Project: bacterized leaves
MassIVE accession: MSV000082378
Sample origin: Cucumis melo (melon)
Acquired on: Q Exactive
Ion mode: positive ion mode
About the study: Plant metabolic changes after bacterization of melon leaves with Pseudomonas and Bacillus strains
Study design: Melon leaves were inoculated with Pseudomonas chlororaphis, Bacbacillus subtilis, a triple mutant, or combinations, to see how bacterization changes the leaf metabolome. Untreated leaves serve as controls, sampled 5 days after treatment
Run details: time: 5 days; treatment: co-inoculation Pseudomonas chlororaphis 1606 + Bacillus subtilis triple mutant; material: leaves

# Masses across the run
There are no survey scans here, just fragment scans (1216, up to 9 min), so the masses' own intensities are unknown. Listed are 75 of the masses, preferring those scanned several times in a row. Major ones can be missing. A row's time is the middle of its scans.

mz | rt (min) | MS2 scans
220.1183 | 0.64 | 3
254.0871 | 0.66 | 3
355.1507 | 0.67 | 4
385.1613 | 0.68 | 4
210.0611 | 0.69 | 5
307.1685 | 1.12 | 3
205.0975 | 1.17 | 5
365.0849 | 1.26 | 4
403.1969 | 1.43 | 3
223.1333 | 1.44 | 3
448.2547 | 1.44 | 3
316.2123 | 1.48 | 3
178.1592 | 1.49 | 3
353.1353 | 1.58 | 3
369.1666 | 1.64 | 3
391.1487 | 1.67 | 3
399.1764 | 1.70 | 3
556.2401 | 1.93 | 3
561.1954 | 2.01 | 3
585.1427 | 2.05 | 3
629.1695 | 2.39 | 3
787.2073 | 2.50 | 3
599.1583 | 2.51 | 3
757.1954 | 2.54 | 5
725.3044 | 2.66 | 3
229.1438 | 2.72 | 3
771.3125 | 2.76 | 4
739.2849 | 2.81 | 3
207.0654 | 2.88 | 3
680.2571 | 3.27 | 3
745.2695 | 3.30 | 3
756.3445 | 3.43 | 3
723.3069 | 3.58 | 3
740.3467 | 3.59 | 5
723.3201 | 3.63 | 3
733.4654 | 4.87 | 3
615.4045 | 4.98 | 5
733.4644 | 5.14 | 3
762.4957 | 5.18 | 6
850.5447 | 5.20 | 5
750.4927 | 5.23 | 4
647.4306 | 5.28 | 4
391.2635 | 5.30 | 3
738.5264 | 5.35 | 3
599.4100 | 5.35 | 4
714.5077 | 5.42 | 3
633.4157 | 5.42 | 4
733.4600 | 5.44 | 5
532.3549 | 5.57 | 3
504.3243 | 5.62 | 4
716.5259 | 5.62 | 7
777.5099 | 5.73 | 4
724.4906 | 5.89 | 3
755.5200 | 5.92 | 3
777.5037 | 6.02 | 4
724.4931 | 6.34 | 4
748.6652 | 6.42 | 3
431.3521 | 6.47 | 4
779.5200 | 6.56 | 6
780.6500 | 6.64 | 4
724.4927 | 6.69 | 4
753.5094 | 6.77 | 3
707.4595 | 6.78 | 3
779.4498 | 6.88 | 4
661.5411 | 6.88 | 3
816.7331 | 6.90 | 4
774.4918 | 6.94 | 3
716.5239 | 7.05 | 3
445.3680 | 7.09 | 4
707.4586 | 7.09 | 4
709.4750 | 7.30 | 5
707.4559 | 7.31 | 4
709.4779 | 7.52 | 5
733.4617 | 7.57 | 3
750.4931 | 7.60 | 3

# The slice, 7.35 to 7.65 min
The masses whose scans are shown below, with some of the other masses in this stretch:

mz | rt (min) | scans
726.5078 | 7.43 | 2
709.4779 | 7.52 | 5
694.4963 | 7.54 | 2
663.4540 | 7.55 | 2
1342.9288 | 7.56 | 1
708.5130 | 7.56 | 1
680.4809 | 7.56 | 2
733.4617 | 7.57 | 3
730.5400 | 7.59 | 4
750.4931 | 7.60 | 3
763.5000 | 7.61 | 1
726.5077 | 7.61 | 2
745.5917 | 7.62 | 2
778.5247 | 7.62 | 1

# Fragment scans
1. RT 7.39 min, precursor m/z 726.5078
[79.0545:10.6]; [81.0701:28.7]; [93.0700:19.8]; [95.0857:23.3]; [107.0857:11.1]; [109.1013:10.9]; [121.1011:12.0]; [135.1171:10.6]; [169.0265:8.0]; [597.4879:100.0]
[M+NH4]+ of C40H69O8P; a weak lead is CCC=CCC=CCC=CCCCCCCCC(=O)OC(COC(=O)CCCCCCCC=CCC=CCCCCC)COP(=O)(O)OC or something close to it. Confidence 0.66. Class: Glycerophospholipids.
Peak assignments:
- 79.0545 = C6H7+
- 81.0701 = C6H9+
- 93.0700 = C7H9+
- 95.0857 = C7H11+
- 107.0857 = C8H11+
- 109.1013 = C8H13+
- 121.1011 = C9H13+
- 135.1171 = C10H15+
- 169.0265 = C4H10O5P+

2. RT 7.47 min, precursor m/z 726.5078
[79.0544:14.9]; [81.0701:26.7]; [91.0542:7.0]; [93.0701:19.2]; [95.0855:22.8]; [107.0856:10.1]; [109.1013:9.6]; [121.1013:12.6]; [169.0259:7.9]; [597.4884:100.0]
[M+NH4]+ of C40H69O8P; a weak lead is CCC=CCC=CCC=CCCCCCCCC(=O)OC(COC(=O)CCCCCCCC=CCC=CCCCCC)COP(=O)(O)OC or something close to it. Confidence 0.66. Class: Glycerophospholipids.
Peak assignments:
- 79.0544 = C6H7+
- 81.0701 = C6H9+
- 91.0542 = C7H7+
- 93.0701 = C7H9+
- 95.0855 = C7H11+
- 107.0856 = C8H11+
- 109.1013 = C8H13+
- 121.1013 = C9H13+
- 169.0259 = C4H10O5P+

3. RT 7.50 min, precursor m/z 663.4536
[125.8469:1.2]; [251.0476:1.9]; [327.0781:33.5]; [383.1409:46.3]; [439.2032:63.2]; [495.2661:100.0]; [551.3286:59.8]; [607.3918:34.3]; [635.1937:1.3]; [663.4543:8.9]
Likely Tris(2,4-di-tert-butylphenyl)phosphate, CC(C)(C)c1ccc(OP(=O)(Oc2ccc(C(C)(C)C)cc2C(C)(C)C)Oc2ccc(C(C)(C)C)cc2C(C)(C)C)c(C(C)(C)C)c1 (C42H63O4P, [M+H]+). Confidence 0.77. Class: Organic phosphoric acids and derivatives.
Structure candidates for C42H63O4P [M+H]+, most likely first:
- 0.77 Tris(2,4-di-tert-butylphenyl)phosphate, CC(C)(C)c1ccc(OP(=O)(Oc2ccc(C(C)(C)C)cc2C(C)(C)C)Oc2ccc(C(C)(C)C)cc2C(C)(C)C)c(C(C)(C)C)c1
- 0.04 tris(3,5-ditert-butylphenyl) phosphate, CC(C)(C)c1cc(OP(=O)(Oc2cc(C(C)(C)C)cc(C(C)(C)C)c2)Oc2cc(C(C)(C)C)cc(C(C)(C)C)c2)cc(C(C)(C)C)c1
- 0.19 none of these
Peak assignments:
- 327.0781 = C18H16O4P+
- 383.1409 = C22H24O4P+
- 439.2032 = C26H32O4P+
- 495.2661 = C30H40O4P+
- 551.3286 = C34H48O4P+
- 607.3918 = C38H56O4P+ loss of C4H8
- 663.4543 = precursor

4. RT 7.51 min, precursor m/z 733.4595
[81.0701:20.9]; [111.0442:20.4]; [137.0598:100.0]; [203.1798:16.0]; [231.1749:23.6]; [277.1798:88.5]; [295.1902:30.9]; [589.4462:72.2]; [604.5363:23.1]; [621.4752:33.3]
By mass alone: 111.0442 C6H7O2+, 81.0701 C6H9+.

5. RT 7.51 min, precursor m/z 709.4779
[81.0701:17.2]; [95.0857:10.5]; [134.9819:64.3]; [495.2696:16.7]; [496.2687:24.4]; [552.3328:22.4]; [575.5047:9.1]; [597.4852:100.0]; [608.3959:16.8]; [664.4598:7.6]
Likely formula C38H71O8P ([M+Na]+, ion C38H71NaO8P+). Confidence 0.91. Class: Glycerophospholipids.
Peak assignments:
- 81.0701 = C6H9+
- 95.0857 = C7H11+
- 134.9819 = CH5NaO4P+
- 575.5047 = C37H67O4+

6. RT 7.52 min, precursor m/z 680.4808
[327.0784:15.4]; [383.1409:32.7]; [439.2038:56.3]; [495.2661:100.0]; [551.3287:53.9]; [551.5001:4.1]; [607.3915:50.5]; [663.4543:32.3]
Appears at about the same time as scan 3, and the two masses fit one molecule, C42H63O4P, as [M+H]+ there and [M+NH4]+ here. Likely Tris(2,4-di-tert-butylphenyl)phosphate, CC(C)(C)c1ccc(OP(=O)(Oc2ccc(C(C)(C)C)cc2C(C)(C)C)Oc2ccc(C(C)(C)C)cc2C(C)(C)C)c(C(C)(C)C)c1 (C42H63O4P, [M+NH4]+). Confidence 0.84. Class: Organic phosphoric acids and derivatives.
Structure candidates for C42H63O4P [M+NH4]+, most likely first:
- 0.84 Tris(2,4-di-tert-butylphenyl)phosphate, CC(C)(C)c1ccc(OP(=O)(Oc2ccc(C(C)(C)C)cc2C(C)(C)C)Oc2ccc(C(C)(C)C)cc2C(C)(C)C)c(C(C)(C)C)c1
- 0.16 none of these
Peak assignments:
- 327.0784 = C18H16O4P+
- 383.1409 = C22H24O4P+
- 439.2038 = C26H32O4P+
- 495.2661 = C30H40O4P+
- 551.3287 = C34H48O4P+
- 607.3915 = C38H56O4P+ loss of C4H11N
- 663.4543 = C42H64O4P+ loss of NH3

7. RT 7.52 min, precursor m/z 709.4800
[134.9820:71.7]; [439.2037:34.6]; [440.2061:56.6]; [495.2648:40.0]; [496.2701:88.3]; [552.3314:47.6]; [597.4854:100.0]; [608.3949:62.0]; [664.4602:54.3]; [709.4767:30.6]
Likely formula C38H71O8P ([M+Na]+, ion C38H71NaO8P+).

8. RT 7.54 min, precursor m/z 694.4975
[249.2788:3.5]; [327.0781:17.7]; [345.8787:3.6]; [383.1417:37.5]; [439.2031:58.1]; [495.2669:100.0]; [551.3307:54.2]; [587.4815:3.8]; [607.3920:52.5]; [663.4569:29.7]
Tentative formulas, best first: C43H69NO4P+, score 0.09. Precursor loses CH5N to 663.4569.

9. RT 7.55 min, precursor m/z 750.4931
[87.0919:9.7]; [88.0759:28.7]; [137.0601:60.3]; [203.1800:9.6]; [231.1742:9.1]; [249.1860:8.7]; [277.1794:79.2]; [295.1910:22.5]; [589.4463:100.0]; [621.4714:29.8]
By mass alone: 137.0601 C8H9O2+, 88.0759 C4H10NO+, 87.0919 C4H11N2+.

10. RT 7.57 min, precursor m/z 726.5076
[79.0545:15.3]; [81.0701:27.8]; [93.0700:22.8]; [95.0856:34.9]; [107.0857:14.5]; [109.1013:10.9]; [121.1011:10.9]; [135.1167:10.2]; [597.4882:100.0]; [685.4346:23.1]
[M+NH4]+ of C40H69O8P; a weak lead is CCC=CCC=CCC=CCCCCCCCC(=O)OC(COC(=O)CCCCCCCC=CCC=CCCCCC)COP(=O)(O)OC or something close to it. Confidence 0.66. Class: Glycerophospholipids.
Peak assignments:
- 79.0545 = C6H7+
- 81.0701 = C6H9+
- 93.0700 = C7H9+
- 95.0856 = C7H11+
- 107.0857 = C8H11+
- 109.1013 = C8H13+
- 121.1011 = C9H13+
- 135.1167 = C10H15+

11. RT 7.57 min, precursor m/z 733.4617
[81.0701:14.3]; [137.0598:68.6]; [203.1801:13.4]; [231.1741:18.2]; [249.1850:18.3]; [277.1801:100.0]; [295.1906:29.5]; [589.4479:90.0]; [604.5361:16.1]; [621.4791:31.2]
By mass alone: 81.0701 C6H9+.

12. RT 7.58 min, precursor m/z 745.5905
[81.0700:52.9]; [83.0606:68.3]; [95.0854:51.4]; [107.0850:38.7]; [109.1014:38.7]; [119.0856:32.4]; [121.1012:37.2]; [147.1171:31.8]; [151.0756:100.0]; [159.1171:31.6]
By mass alone: 159.1171 C12H15+, 147.1171 C11H15+, 121.1012 C9H13+, 119.0856 C9H11+, 109.1014 C8H13+, 107.0850 C8H11+, 95.0854 C7H11+, 83.0606 C4H7N2+, 81.0700 C6H9+.

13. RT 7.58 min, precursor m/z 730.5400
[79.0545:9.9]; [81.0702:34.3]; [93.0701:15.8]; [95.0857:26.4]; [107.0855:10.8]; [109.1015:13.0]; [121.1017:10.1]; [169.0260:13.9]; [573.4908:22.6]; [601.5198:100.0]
Tentative composition C40H77NO8P+. Confidence 0.55.
Peak assignments:
- 79.0545 = C6H7+
- 81.0702 = C6H9+
- 93.0701 = C7H9+
- 95.0857 = C7H11+
- 107.0855 = C8H11+
- 109.1015 = C8H13+
- 121.1017 = C9H13+
- 169.0260 = C4H10O5P+
- 601.5198 = C39H69O4+

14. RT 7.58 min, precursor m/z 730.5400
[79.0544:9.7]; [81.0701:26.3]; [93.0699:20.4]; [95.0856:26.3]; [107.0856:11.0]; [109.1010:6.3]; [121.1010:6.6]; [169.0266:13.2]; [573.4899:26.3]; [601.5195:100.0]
Tentative composition C40H77NO8P+. Confidence 0.55.
Peak assignments:
- 79.0544 = C6H7+
- 81.0701 = C6H9+
- 93.0699 = C7H9+
- 95.0856 = C7H11+
- 107.0856 = C8H11+
- 109.1010 = C8H13+
- 121.1010 = C9H13+
- 169.0266 = C4H10O5P+
- 573.4899 = C37H65O4+
- 601.5195 = C39H69O4+

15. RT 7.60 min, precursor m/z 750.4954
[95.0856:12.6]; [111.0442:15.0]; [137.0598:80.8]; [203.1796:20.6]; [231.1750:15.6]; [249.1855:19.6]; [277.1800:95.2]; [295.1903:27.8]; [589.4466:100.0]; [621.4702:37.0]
By mass alone: 111.0442 C6H7O2+, 95.0856 C7H11+.

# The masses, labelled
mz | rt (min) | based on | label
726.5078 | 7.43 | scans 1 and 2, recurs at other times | tentatively CCC=CCC=CCC=CCCCCCCCC(=O)OC(COC(=O)CCCCCCCC=CCC=CCCCCC)COP(=O)(O)OC or an isomer, C40H69O8P [M+NH4]+ (perhaps background, or a peak's tail)
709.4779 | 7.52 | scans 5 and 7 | probably C38H71O8P [M+Na]+
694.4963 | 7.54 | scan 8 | unknown
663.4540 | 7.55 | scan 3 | likely Tris(2,4-di-tert-butylphenyl)phosphate, C42H63O4P [M+H]+, usually a lab contaminant
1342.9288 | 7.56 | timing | probably [2M+NH4]+ of the molecule that gives 663.4540 (likely Tris(2,4-di-tert-butylphenyl)phosphate), usually a lab contaminant
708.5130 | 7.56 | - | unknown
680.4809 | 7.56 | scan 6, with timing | probably [M+NH4]+ of the molecule that gives 663.4540 (likely Tris(2,4-di-tert-butylphenyl)phosphate), usually a lab contaminant
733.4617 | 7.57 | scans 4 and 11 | unknown
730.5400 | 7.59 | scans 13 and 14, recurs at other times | tentatively C40H77NO8P+ (perhaps background, or a peak's tail)
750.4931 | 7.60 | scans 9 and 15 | unknown
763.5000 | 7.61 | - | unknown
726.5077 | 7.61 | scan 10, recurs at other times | tentatively CCC=CCC=CCC=CCCCCCCCC(=O)OC(COC(=O)CCCCCCCC=CCC=CCCCCC)COP(=O)(O)OC or an isomer, C40H69O8P [M+NH4]+ (perhaps background, or a peak's tail)
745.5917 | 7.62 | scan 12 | unknown
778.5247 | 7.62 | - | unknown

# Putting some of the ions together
- At 7.55 min, 3 masses probably come from one molecule, likely Tris(2,4-di-tert-butylphenyl)phosphate (C42H63O4P), usually a lab contaminant: 663.4540 [M+H]+, 680.4809 [M+NH4]+ and 1342.9288 [2M+NH4]+.